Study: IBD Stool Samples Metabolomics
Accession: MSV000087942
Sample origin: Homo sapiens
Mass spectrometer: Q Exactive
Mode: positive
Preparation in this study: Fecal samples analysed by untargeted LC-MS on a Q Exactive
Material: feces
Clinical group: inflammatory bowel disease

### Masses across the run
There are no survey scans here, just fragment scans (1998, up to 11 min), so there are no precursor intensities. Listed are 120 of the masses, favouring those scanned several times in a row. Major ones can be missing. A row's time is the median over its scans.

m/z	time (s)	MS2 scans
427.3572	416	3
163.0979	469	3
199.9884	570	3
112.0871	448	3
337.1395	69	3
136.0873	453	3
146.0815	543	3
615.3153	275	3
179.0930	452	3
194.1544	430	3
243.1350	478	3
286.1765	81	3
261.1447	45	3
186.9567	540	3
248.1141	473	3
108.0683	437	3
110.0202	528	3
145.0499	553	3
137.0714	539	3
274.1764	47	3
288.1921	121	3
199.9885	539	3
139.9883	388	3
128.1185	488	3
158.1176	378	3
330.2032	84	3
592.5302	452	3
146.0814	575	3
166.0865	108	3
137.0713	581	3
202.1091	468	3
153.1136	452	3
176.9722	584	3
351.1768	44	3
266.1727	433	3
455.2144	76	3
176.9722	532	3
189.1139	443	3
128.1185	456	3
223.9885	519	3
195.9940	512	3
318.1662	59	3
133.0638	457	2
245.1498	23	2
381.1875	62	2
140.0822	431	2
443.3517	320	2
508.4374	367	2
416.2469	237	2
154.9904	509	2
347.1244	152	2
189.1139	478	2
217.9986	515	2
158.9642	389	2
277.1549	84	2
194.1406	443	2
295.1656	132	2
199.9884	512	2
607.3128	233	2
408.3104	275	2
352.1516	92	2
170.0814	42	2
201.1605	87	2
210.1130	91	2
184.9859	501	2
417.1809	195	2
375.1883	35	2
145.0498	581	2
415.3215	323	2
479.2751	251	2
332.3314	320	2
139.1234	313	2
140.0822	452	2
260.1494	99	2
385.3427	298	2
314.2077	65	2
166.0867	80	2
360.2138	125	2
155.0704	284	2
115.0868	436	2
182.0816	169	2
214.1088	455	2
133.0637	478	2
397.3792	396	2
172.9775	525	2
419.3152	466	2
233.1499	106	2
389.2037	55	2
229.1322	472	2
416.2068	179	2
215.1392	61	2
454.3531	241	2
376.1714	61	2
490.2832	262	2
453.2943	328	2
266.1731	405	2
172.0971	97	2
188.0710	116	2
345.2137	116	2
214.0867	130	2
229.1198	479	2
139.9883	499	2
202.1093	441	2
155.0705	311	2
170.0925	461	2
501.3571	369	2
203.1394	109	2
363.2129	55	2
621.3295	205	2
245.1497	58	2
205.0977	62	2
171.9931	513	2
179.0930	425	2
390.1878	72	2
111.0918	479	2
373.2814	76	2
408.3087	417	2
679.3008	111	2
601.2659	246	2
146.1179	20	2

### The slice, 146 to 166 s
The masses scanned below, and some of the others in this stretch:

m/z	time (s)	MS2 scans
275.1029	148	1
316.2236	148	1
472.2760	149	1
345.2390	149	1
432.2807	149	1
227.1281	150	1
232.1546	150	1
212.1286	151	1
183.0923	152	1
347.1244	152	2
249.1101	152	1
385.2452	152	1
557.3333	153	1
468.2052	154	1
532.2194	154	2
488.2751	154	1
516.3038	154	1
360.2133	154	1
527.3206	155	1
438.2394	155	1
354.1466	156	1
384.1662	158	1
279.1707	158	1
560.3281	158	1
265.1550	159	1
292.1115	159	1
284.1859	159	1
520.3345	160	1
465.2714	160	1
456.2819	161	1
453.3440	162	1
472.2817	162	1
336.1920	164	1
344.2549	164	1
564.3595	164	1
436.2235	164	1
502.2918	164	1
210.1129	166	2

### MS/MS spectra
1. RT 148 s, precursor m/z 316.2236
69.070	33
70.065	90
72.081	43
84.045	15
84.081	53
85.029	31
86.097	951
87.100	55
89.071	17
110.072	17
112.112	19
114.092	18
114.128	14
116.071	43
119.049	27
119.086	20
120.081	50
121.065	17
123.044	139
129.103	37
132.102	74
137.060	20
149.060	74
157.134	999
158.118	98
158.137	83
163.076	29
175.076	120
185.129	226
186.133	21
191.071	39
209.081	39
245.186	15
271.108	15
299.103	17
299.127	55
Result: Likely formula C15H29N3O4 ([M+H]+, ion C15H30N3O4+). Estimated probability 0.96.
Structure candidates for C15H29N3O4 [M+H]+, most likely first: 0.08 Ala-Ile-Ile, CCC(C)C(NC(=O)C(NC(=O)C(C)N)C(C)CC)C(=O)O; 0.06 Ala-Ile-Leu, CCC(C)C(NC(=O)C(C)N)C(=O)NC(CC(C)C)C(=O)O; 0.05 Ala-Leu-Ile, CCC(C)C(NC(=O)C(CC(C)C)NC(=O)C(C)N)C(=O)O; 0.03 Ala-Leu-Leu, CC(C)CC(NC(=O)C(CC(C)C)NC(=O)C(C)N)C(=O)O; 0.78 not listed

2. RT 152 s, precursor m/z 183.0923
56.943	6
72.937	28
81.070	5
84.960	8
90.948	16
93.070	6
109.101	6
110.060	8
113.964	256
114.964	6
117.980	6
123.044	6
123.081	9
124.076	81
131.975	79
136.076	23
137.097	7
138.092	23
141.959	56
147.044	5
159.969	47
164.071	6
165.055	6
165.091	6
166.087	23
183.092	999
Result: No confident match or formula.

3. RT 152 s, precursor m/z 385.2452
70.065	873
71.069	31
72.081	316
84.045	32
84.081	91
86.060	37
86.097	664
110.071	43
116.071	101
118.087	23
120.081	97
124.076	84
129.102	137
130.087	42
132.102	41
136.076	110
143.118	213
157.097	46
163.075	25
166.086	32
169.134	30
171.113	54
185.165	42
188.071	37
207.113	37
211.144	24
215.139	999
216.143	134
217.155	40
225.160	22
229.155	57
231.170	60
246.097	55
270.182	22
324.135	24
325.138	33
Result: Likely formula C18H32N4O5 ([M+H]+, ion C18H33N4O5+). Estimated probability 0.95.

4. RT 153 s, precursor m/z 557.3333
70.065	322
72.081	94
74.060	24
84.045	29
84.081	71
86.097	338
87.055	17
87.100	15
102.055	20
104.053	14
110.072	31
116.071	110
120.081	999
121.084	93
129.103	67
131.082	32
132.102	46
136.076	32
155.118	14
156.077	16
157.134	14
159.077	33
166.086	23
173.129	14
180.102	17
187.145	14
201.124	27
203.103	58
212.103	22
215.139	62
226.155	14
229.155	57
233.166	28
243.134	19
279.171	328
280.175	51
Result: Ion formula probably C30H45N4O6+. Estimated probability 0.86.

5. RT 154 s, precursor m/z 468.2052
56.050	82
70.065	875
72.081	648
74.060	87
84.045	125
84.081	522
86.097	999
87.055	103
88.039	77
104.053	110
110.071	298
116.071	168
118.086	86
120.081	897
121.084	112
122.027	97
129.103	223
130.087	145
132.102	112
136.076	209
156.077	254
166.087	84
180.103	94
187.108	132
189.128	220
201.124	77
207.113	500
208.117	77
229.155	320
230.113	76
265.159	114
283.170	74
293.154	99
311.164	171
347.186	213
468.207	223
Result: By mass alone: 120.081 C8H10N+, 86.097 C5H12N+, 84.081 C5H10N+, 72.081 C4H10N+, 70.065 C4H8N+. Commonly read as 120.081 (phenylalanine immonium), 86.097 (leucine or isoleucine immonium), 84.081 (lysine or pipecolate immonium), though other structures fit. Candidate ion formulas, none certain: C26H31ClN3O3+ 0.40.

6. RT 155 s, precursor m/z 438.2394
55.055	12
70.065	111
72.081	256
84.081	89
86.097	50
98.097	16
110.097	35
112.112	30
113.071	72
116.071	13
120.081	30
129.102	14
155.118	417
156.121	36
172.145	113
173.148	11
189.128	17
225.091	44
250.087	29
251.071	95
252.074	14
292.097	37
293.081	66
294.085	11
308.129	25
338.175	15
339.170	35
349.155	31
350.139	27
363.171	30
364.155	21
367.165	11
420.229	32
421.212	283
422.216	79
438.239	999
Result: The precursor loses H3N (ammonia) to 421.212. C25H31N3O4, [M+H]+: Lunarine or an isomer (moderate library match). O=C1CCC23C=CC(O)=NCCCCNCCCN=C(O)C=Cc4ccc(c2c4)OC3C1. Class: Coumarans.

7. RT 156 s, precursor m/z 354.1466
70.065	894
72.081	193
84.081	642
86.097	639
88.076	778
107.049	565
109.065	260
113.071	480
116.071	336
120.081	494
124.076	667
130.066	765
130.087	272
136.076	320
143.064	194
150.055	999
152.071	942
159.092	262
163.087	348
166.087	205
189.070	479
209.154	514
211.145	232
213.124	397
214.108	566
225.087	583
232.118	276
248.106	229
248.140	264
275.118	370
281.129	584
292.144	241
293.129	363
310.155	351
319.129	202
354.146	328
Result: Likely formula C19H19N3O4 ([M+H]+, ion C19H20N3O4+). Estimated probability 0.73.
Structure candidates for C19H19N3O4 [M+H]+, most likely first: 0.36 Cc1ncc(CO)c(C2NC(C(=O)O)Cc3c2[nH]c2ccccc32)c1O; 0.09 Cc1ncc(CO)c(C=NC(Cc2c[nH]c3ccccc23)C(=O)O)c1O; 0.07 O=C(O)C1=CC(=CC=NC(Cc2c[nH]c3ccccc23)C(=O)O)CCN1; 0.48 not listed

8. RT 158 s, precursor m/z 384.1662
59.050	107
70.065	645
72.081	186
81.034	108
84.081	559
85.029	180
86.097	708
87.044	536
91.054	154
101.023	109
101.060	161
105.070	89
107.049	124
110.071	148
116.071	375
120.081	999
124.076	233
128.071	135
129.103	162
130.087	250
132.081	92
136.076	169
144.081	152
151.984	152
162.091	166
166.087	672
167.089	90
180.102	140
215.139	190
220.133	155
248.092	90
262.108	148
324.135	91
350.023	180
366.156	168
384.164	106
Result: Formula only (level 4): ion C18H26NO8+; adduct uncertain.

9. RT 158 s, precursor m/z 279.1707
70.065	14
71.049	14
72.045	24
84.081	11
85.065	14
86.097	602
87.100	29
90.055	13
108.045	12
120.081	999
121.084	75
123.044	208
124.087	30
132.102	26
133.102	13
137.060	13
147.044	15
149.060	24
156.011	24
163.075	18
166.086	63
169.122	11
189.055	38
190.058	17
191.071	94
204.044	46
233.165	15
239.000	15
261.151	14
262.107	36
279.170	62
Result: [M+H]+ of C15H22N2O3. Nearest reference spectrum H-Phe-Leu-OH, C(=O)(NC(CC(C)C)C(=O)O)C(N)Cc1ccccc1; the fit is partial, so an isomer is as likely. The isomer Phenylalanylisoleucine (CCC(C)C(NC(=O)C(N)Cc1ccccc1)C(=O)O) fits about as well.

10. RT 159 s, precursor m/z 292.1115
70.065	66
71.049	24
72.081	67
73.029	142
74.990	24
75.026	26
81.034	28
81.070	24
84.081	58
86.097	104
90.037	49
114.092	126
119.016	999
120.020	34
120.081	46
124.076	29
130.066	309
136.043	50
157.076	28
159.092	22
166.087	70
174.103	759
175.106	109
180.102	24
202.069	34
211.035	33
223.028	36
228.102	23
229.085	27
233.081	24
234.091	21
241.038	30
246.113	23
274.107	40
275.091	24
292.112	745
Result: Assigned product ions: 174.103 C10H12N3+, 130.066 C9H8N+, 119.016 C4H7O2S+, 73.029 C3H5O2+. Likely formula C14H17N3O2S ([M+H]+, ion C14H18N3O2S+). Estimated probability 0.70.

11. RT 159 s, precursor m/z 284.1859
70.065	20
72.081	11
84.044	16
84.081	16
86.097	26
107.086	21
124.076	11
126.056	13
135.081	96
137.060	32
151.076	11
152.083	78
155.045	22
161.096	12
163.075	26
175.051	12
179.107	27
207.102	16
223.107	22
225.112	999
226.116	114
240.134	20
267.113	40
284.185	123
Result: The ion is C15H26NO4+. Estimated probability 1.00.

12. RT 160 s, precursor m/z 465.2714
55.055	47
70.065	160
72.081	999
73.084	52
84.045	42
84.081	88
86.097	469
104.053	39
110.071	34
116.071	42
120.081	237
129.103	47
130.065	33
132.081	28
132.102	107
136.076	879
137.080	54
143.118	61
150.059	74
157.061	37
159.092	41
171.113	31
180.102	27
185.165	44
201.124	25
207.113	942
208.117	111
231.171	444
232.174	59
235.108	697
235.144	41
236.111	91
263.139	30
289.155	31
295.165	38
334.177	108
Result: Likely formula C23H36N4O6 ([M+H]+, ion C23H37N4O6+). Estimated probability 0.98.

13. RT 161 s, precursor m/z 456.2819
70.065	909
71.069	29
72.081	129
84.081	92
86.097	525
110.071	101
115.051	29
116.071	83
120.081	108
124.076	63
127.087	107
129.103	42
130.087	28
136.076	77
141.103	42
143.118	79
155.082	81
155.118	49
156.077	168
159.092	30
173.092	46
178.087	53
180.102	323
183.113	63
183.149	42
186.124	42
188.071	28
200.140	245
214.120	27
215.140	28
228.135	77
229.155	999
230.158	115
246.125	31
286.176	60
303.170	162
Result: Likely formula C21H37N5O6 ([M+H]+, ion C21H38N5O6+). Estimated probability 0.94.

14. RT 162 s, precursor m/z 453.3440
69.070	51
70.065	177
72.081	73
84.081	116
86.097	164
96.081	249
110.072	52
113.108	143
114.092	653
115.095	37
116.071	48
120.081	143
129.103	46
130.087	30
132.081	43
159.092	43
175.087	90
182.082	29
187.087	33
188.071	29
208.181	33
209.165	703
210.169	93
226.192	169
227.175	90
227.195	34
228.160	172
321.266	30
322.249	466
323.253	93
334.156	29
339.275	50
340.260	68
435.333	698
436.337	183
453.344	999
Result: Peaks explained: 435.333 C24H43N4O3+, 322.249 C18H32N3O2+, 209.165 C12H21N2O+, 114.092 C6H12NO+. The ion is C24H45N4O4+. Estimated probability 0.99. Class: Lactams.

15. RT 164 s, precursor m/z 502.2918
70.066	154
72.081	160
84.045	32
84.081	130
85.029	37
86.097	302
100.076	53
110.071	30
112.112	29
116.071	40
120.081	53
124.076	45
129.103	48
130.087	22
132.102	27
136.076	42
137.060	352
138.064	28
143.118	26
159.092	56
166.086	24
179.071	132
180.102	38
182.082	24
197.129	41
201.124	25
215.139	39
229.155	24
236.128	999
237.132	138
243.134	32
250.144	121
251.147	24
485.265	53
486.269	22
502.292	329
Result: Likely formula C27H39N3O6 ([M+H]+, ion C27H40N3O6+). Estimated probability 0.92. Class: Phenols.
Structure candidates for C27H39N3O6 [M+H]+, most likely first: 0.16 COc1cc(CCC(=O)NCCCCNCCCNC(=O)CCc2ccc(O)c(OC)c2)ccc1O (in silico); 0.03 COc1ccc(CCC(=O)NCCCCNCCCNC(=O)CCc2ccc(OC)c(O)c2)cc1O (in silico); 0.81 not listed

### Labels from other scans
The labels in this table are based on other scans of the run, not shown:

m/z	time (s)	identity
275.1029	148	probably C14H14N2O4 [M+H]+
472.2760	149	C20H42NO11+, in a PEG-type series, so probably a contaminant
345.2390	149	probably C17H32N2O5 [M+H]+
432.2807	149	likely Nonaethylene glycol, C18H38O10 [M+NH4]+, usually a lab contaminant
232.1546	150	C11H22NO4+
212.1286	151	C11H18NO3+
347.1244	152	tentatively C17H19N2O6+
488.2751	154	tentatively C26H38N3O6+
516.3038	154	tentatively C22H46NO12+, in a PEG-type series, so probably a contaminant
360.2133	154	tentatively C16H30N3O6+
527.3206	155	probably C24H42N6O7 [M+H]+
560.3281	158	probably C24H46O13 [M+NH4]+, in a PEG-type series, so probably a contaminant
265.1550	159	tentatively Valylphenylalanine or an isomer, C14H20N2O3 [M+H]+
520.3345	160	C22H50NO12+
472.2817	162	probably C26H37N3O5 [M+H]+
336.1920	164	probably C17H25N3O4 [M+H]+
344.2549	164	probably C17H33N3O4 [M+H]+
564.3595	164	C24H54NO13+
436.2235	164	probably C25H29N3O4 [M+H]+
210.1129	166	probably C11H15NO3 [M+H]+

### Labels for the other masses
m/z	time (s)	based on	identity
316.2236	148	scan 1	probably C15H29N3O4 [M+H]+
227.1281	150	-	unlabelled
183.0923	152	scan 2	unlabelled
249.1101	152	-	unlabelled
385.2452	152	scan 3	probably C18H32N4O5 [M+H]+
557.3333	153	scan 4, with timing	probably [2M+H]+ of the molecule that gives 279.1707 (tentatively H-Phe-Leu-OH or an isomer)
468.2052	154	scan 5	unlabelled
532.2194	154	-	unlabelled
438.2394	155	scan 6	tentatively Lunarine or an isomer, C25H31N3O4 [M+H]+
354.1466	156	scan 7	probably C19H19N3O4 [M+H]+
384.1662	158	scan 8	C18H26NO8+
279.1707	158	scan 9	tentatively H-Phe-Leu-OH or an isomer, C15H22N2O3 [M+H]+
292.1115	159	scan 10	probably C14H17N3O2S [M+H]+
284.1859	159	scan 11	C15H26NO4+
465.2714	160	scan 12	probably C23H36N4O6 [M+H]+
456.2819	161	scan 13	probably C21H37N5O6 [M+H]+
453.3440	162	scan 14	C24H45N4O4+
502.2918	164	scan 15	probably C27H39N3O6 [M+H]+

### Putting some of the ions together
- At 158 s, 2 masses probably come from one molecule, tentatively H-Phe-Leu-OH or an isomer (C15H22N2O3): 279.1707 [M+H]+ and 557.3333 [2M+H]+.